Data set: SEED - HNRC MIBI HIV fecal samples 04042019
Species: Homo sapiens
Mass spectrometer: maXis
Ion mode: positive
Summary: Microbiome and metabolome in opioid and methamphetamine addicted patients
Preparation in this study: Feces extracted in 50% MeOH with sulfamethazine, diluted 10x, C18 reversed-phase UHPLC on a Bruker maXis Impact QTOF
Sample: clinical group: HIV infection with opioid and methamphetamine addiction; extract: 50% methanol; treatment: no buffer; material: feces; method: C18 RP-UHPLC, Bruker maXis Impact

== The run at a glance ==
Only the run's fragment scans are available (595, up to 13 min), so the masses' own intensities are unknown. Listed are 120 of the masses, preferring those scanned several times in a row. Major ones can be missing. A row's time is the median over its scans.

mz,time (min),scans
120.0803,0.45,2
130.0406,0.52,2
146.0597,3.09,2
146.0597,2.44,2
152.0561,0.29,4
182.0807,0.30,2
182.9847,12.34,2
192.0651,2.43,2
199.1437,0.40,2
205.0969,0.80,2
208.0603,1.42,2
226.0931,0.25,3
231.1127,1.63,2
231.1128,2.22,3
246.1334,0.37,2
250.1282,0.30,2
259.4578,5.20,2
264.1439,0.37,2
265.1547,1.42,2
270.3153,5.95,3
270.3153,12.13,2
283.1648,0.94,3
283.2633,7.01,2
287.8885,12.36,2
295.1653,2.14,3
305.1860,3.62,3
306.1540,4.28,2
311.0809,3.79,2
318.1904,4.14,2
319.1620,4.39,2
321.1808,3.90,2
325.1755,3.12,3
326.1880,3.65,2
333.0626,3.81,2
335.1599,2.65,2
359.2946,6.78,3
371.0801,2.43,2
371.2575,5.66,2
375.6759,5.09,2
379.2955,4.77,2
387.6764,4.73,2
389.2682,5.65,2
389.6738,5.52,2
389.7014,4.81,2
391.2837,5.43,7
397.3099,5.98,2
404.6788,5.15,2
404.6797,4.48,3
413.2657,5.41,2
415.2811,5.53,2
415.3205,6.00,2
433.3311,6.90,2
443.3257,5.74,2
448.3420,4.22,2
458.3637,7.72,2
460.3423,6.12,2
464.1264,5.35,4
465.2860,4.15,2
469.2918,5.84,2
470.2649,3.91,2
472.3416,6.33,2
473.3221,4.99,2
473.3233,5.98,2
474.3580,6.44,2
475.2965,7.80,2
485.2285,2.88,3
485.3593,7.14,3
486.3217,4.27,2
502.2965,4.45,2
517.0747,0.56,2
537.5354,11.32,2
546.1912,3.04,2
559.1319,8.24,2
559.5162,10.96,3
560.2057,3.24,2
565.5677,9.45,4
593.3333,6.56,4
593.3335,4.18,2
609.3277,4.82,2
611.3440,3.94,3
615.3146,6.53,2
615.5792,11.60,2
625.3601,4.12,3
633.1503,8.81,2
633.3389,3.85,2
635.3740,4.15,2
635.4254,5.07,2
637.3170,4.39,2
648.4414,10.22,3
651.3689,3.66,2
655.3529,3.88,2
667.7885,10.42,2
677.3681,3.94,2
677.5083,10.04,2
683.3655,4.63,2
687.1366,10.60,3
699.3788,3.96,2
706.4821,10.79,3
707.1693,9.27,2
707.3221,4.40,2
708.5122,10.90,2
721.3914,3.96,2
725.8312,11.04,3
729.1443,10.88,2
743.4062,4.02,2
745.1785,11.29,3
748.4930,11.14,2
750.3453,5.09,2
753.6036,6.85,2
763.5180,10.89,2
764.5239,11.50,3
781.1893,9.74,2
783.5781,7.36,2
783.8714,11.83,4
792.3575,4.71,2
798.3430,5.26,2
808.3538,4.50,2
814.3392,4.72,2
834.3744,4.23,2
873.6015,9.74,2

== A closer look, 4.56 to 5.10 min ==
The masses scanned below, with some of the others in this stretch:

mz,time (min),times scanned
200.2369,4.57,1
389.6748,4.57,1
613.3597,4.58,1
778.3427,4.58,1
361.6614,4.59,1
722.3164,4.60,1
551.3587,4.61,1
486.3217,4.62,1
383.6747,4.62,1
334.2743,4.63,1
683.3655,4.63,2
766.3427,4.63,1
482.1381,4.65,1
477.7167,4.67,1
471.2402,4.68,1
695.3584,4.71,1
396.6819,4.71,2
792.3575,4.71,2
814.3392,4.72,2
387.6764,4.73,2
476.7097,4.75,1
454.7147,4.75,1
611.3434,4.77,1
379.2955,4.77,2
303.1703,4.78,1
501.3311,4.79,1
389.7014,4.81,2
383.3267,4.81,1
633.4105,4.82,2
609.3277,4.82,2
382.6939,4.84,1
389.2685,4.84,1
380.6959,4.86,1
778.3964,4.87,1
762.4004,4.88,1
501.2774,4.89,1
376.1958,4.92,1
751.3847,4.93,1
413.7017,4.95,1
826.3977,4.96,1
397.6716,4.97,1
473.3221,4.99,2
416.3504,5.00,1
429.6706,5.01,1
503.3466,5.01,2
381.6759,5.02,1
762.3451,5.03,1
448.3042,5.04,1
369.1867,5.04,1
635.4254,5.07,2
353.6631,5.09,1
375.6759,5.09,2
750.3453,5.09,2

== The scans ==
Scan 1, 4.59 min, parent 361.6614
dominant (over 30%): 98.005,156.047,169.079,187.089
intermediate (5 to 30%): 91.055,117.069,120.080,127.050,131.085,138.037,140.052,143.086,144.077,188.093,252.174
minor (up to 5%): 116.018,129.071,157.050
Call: Low-mass fragments fit 131.085 C10H11+, 127.050 C5H7N2O2+, 120.080 C8H10N+, 117.069 C9H9+.

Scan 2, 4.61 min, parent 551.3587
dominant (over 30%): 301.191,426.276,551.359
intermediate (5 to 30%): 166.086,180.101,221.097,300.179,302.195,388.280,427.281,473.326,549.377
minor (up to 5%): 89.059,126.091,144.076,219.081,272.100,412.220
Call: Best ion formula, uncertain: C32H47N4O4+.
Peak assignments:
- 126.091: C7H12NO+
- 144.076: C5H10N3O2+
- 166.086: C9H12NO2+
- 180.101: C10H14NO2+
- 301.191: C18H25N2O2+
- 412.220: C23H30N3O4+
- 426.276: C30H36NO+
- 473.326: C30H41N4O+ (C2H6O3 lost)
- 551.359: precursor

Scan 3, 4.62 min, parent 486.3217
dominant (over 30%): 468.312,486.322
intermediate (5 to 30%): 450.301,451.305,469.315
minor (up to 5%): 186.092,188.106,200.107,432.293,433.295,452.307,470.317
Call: Ion formula C29H44NO5+; adduct and structure open.
Peak assignments:
- 450.301: C29H40NO3+ (2 H2O lost)
- 486.322: precursor

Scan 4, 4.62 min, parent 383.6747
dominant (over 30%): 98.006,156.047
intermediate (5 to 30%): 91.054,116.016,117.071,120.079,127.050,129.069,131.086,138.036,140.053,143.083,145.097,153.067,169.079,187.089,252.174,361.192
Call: Low-mass fragments fit 129.069 C10H9+, 127.050 C5H7N2O2+, 91.054 C7H7+. Often a marker: 91.054 (benzyl or tropylium); isomers are possible.

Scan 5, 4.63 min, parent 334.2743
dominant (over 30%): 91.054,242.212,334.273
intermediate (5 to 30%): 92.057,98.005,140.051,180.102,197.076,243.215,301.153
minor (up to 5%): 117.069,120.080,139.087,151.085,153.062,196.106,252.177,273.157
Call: Ion C21H36NO2+, likely [M]+ of C21H36NO2; structure open. A better scan would help confirm this.
Candidates for C21H36NO2 [M]+, with the chance of each:
- C[N+](C)(CCCCCCCCCCCC(=O)O)Cc1ccccc1 (in silico): 0.20
- other: 0.80
Peak assignments:
- 91.054: C7H7+
- 180.102: C10H14NO2+
- 242.212: C14H28NO2+ (C7H8 lost)
- 334.273: precursor

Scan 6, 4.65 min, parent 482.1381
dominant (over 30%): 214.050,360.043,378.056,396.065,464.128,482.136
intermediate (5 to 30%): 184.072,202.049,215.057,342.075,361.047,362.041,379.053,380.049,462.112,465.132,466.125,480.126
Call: Level 4: C22H18F2N7O4+.
Peak assignments:
- 464.128: C22H16F2N7O3+ (H2O lost)
- 482.136: precursor

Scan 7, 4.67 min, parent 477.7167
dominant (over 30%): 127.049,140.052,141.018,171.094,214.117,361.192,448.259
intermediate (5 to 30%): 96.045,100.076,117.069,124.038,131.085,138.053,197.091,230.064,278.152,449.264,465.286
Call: Low-mass fragments fit 141.018 C6H5O4+, 131.085 C10H11+, 127.049 C5H7N2O2+, 117.069 C9H9+, 100.076 C5H10NO+, 96.045 C5H6NO+.

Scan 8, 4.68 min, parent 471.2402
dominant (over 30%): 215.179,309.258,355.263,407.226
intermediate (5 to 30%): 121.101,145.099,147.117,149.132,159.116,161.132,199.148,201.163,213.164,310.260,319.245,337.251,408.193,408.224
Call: Ion formula C24H39O7S+; adduct and structure open. Likely class: Steroids and steroid derivatives.
Candidates for C24H38O7S [M+H]+, with the chance of each:
- CC(CCC(=O)O)C1CCC2C3CCC4CC(OS(=O)(=O)O)CCC4(C)C3CC(=O)C12C (in silico): 0.13
- other: 0.87
Peak assignments:
- 121.101: C9H13+
- 147.117: C11H15+
- 149.132: C11H17+
- 159.116: C12H15+
- 161.132: C12H17+
- 199.148: C15H19+
- 201.163: C15H21+
- 213.164: C16H21+
- 215.179: C16H23+
- 309.258: C23H33+
- 319.245: C21H35S+

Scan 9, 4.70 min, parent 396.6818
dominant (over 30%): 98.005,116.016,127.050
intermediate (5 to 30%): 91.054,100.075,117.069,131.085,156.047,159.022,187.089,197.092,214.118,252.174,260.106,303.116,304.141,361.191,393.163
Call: Low-mass fragments fit 131.085 C10H11+, 127.050 C5H7N2O2+, 117.069 C9H9+, 91.054 C7H7+. Often a marker: 91.054 (benzyl or tropylium); isomers are possible.

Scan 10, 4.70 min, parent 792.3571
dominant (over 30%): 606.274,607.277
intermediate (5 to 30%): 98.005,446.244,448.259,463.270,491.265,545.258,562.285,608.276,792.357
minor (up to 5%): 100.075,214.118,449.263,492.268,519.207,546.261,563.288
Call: [M+H]+ of C40H53N7O6S2; best candidate, uncertain: CN(Cc1csc(C(C)(C)O)n1)C(=O)NC(CCN1CCOCC1)C(=O)NC(CCC(Cc1ccccc1)NC(=O)OCc1cncs1)Cc1ccccc1. Likely class: Carboxylic acids and derivatives.
Candidates for C40H53N7O6S2 [M+H]+, with the chance of each:
- CN(Cc1csc(C(C)(C)O)n1)C(=O)NC(CCN1CCOCC1)C(=O)NC(CCC(Cc1ccccc1)NC(=O)OCc1cncs1)Cc1ccccc1: 0.60
- CC(CO)c1nc(CN(C)C(=O)NC(CCN2CCOCC2)C(=O)NC(CCC(Cc2ccccc2)NC(=O)OCc2cncs2)Cc2ccccc2)cs1 (in silico): 0.04
- other: 0.36
Peak assignments:
- 98.005: C4H4NS+
- 792.357: precursor

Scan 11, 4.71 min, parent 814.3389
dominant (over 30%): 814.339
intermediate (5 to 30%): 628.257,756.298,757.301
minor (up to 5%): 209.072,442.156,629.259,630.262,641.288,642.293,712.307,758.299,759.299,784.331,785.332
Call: Elutes with scan 10, and the two masses fit one molecule, C40H53N7O6S2, as [M+H]+ there and [M+Na]+ here. So this ion is probably C40H53N7NaO6S2+.
Peak assignments:
- 759.299: C39H47N6O6S2+
- 814.339: precursor

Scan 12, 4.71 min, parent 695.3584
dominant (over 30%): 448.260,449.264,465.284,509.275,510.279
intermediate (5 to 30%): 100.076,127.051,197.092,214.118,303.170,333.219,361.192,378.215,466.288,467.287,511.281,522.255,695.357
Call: Ion C36H51N6O6S+, likely [M+H]+ of C36H50N6O6S; structure open. Likely class: Carboxylic acids and derivatives.
Candidates for C36H50N6O6S [M+H]+, with the chance of each:
- CN(Cc1csc(C(C)(C)O)n1)C(=O)NC(CCN1CCOCC1)C(=O)NC(CCC(Cc1ccccc1)NC(=O)O)Cc1ccccc1 (in silico): 0.14
- COCCN(C)C(=O)NC(CCN1CCOCC1)C(=O)NC(CCC(Cc1ccccc1)NC(=O)OCc1cncs1)Cc1ccccc1: 0.04
- other: 0.82
Peak assignments:
- 100.076: C5H10NO+
- 197.092: C9H13N2O3+
- 214.118: C9H16N3O3+
- 303.170: C17H23N2O3+
- 695.357: precursor

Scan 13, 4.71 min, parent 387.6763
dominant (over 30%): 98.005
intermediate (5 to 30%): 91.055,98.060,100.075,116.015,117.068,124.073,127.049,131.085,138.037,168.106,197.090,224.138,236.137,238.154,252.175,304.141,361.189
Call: Low-mass fragments fit 131.085 C10H11+, 127.049 C5H7N2O2+, 98.060 C5H8NO+.

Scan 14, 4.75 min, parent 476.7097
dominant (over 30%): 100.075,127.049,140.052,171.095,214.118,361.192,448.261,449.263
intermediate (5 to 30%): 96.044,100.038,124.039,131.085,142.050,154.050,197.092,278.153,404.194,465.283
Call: Low-mass fragments fit 154.050 C7H8NO3+, 131.085 C10H11+, 96.044 C5H6NO+.

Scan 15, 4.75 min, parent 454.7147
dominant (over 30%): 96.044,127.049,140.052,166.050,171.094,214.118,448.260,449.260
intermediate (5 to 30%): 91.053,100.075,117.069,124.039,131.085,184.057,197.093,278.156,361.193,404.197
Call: Low-mass fragments fit 131.085 C10H11+, 127.049 C5H7N2O2+, 124.039 C6H6NO2+, 117.069 C9H9+, 91.053 C7H7+. Often a marker: 91.053 (benzyl or tropylium); isomers are possible.

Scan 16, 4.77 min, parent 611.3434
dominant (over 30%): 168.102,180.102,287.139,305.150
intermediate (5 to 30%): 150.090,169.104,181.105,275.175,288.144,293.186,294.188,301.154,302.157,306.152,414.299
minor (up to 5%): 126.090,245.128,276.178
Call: Ion C33H47N4O7+, likely [M+H]+ of C33H46N4O7; structure open. Likely class: Tetrapyrroles and derivatives. A better scan would help confirm this.
Peak assignments:
- 150.090: C9H12NO+
- 168.102: C9H14NO2+
- 180.102: C10H14NO2+
- 245.128: C14H17N2O2+
- 275.175: C16H23N2O2+
- 287.139: C16H19N2O3+
- 293.186: C16H25N2O3+
- 301.154: C17H21N2O3+
- 305.150: C16H21N2O4+
- 414.299: C26H40NO3+

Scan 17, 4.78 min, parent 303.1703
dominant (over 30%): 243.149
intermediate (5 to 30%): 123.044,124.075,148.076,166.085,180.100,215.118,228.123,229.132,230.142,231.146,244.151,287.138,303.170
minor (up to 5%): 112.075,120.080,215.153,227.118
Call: Tentatively CCC1=C(C)C(=O)NC1=Cc1[nH]c(C)c(CCC(=O)O)c1C or a related isomer (C17H22N2O3, [M+H]+). Likely class: Tetrapyrroles and derivatives.
Candidates for C17H22N2O3 [M+H]+, with the chance of each:
- CCC1=C(C)C(=O)NC1=Cc1[nH]c(C)c(CCC(=O)O)c1C: 0.20
- CCC1=C(CC)C(=Cc2[nH]cc(CCC(=O)O)c2C)NC1=O: 0.04
- CCC1=C(C)C(=O)NC1=Cc1cc(C)c(CCCC(=O)O)[nH]1: 0.03
- other: 0.73
Peak assignments:
- 112.075: C6H10NO+
- 120.080: C8H10N+
- 123.044: C7H7O2+
- 124.075: C7H10NO+
- 148.076: C9H10NO+
- 166.085: C9H12NO2+
- 180.100: C10H14NO2+
- 215.118: C13H15N2O+ (C4H8O2 lost)
- 215.153: C14H19N2+ (C3H4O3 lost)
- 227.118: C14H15N2O+ (C3H8O2 lost)
- 229.132: C14H17N2O+ (C3H6O2 lost)
- 243.149: C15H19N2O+ (C2H4O2 lost)
- 287.138: C16H19N2O3+ (CH4 lost)
- 303.170: precursor

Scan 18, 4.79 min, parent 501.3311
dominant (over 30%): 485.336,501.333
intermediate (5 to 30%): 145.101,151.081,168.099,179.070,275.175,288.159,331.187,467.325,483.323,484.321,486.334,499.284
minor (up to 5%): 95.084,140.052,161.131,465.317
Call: Best ion formula, uncertain: C29H45N2O5+. A better scan would help confirm this.

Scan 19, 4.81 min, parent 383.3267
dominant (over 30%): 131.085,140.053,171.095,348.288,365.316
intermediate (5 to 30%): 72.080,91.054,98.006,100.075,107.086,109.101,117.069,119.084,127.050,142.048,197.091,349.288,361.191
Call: Best ion formula, uncertain: C22H43N2O3+.
Peak assignments:
- 72.080: C4H10N+
- 91.054: C7H7+
- 100.075: C5H10NO+
- 109.101: C8H13+
- 117.069: C9H9+
- 119.084: C9H11+
- 127.050: C5H7N2O2+
- 131.085: C10H11+
- 348.288: C22H38NO2+ (H2O + NH3 lost)
- 365.316: C22H41N2O2+ (H2O lost)

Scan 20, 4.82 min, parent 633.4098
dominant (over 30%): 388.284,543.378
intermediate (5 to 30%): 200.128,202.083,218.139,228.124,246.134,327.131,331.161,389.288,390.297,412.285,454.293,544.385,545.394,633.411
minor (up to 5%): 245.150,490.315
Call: Ranked ion formulas (unconfirmed): C35H57N2O8+, score 0.29.

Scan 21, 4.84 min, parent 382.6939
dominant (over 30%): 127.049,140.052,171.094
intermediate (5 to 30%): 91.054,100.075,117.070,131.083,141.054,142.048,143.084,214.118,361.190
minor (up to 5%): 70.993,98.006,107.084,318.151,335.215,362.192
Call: Low-mass fragments fit 143.084 C11H11+, 127.049 C5H7N2O2+, 91.054 C7H7+.

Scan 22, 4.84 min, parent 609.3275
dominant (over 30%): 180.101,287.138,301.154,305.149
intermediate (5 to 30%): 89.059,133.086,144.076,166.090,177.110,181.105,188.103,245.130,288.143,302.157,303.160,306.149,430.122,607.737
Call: Ion C33H45N4O7+, likely [M+H]+ of C33H44N4O7; structure open. Likely class: Tetrapyrroles and derivatives. A better scan would help confirm this.
Peak assignments:
- 144.076: C5H10N3O2+
- 180.101: C10H14NO2+
- 188.103: C7H14N3O3+
- 287.138: C16H19N2O3+
- 301.154: C17H21N2O3+
- 305.149: C16H21N2O4+
- 306.149: C20H20NO2+

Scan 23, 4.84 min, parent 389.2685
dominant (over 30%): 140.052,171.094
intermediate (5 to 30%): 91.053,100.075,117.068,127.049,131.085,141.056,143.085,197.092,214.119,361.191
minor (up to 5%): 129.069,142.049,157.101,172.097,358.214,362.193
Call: Ion formula C24H37O4+; adduct and structure open. A better scan would help confirm this. Some main peaks are unassigned, so the spectrum may be mixed.

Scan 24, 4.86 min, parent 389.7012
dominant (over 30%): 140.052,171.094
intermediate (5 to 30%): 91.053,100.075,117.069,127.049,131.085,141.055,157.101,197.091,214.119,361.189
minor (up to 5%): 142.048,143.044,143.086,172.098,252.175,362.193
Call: Low-mass fragments fit 157.101 C12H13+, 131.085 C10H11+, 127.049 C5H7N2O2+, 117.069 C9H9+, 91.053 C7H7+.

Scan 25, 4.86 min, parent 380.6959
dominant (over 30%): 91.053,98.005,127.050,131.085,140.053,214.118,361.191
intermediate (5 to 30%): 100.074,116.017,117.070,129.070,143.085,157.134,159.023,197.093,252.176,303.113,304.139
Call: Low-mass fragments fit 143.085 C11H11+, 131.085 C10H11+, 127.050 C5H7N2O2+, 117.070 C9H9+, 91.053 C7H7+. Often a marker: 91.053 (benzyl or tropylium); isomers are possible.

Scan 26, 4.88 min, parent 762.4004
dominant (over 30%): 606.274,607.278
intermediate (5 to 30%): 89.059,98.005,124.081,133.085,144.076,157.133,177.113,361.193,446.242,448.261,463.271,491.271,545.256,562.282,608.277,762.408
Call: Low-mass fragments fit 157.133 C8H17N2O+, 144.076 C5H10N3O2+, 89.059 C4H9O2+. Often a marker: 89.059 (polyethylene glycol unit); isomers are possible.

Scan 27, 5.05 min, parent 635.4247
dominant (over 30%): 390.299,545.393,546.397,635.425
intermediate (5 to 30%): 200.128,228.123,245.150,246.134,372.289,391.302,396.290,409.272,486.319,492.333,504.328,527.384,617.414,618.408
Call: Precursor loses H2O to 617.414. Ranked ion formulas (unconfirmed): C35H59N2O8+, score 0.88. The first would be C35H58N2O8 as [M+H]+. If C35H59N2O8+: fragments: 617.414 C35H57N2O7+, 545.393 C32H53N2O5+, 527.384 C32H51N2O4+, 504.328 C29H46NO6+, 486.319 C29H44NO5+, 396.290 C26H38NO2+, 390.299 C24H40NO3+, 372.289 C24H38NO2+, 245.150 C11H21N2O4+, 228.123 C11H18NO4+, 200.128 C10H18NO3+.

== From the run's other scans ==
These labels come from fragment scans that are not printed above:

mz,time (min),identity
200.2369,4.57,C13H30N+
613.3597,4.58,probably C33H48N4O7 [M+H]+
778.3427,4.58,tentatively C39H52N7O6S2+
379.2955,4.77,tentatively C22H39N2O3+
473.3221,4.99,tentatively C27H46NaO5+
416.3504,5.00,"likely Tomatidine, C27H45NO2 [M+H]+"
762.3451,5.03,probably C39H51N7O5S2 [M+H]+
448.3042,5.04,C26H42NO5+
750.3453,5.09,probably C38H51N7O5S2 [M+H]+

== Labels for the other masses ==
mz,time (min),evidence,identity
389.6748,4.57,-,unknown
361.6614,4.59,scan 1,unknown
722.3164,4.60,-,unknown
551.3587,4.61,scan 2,tentatively C32H47N4O4+
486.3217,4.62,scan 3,C29H44NO5+
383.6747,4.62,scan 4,unknown
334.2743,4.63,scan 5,probably C21H36NO2 [M]+
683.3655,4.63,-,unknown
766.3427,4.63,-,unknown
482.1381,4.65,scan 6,C22H18F2N7O4+
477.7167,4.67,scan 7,unknown
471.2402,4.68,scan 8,C24H39O7S+
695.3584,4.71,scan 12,probably C36H50N6O6S [M+H]+
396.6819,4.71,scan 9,unknown
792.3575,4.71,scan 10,"tentatively CN(Cc1csc(C(C)(C)O)n1)C(=O)NC(CCN1CCOCC1)C(=O)NC(CCC(Cc1ccccc1)NC(=O)OCc1cncs1)Cc1ccccc1, C40H53N7O6S2 [M+H]+"
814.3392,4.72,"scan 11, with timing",probably [M+Na]+ of the molecule that gives 792.3575 (C40H53N7O6S2)
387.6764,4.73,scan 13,unknown
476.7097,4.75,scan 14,unknown
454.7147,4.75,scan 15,unknown
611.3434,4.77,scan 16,probably C33H46N4O7 [M+H]+
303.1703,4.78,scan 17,"tentatively CCC1=C(C)C(=O)NC1=Cc1[nH]c(C)c(CCC(=O)O)c1C or an isomer, C17H22N2O3 [M+H]+"
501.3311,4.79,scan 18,tentatively C29H45N2O5+
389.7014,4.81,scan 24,unknown
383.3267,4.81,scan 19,tentatively C22H43N2O3+
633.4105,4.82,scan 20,unknown
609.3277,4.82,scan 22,probably C33H44N4O7 [M+H]+
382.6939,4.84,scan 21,unknown
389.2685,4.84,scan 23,probably C24H37O4+ (the spectrum may be mixed)
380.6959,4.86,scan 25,unknown
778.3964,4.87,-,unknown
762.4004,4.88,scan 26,unknown
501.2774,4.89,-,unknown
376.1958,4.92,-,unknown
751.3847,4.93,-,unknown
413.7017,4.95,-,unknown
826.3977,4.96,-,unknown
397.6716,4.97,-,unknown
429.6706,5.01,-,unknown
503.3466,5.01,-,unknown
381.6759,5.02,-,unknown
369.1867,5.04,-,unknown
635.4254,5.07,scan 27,unknown
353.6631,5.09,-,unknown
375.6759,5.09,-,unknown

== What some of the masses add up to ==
- At 4.71 min, 2 masses probably come from one molecule, tentatively CN(Cc1csc(C(C)(C)O)n1)C(=O)NC(CCN1CCOCC1)C(=O)NC(CCC(Cc1ccccc1)NC(=O)OCc1cncs1)Cc1ccccc1 (C40H53N7O6S2): 792.3575 [M+H]+ and 814.3392 [M+Na]+.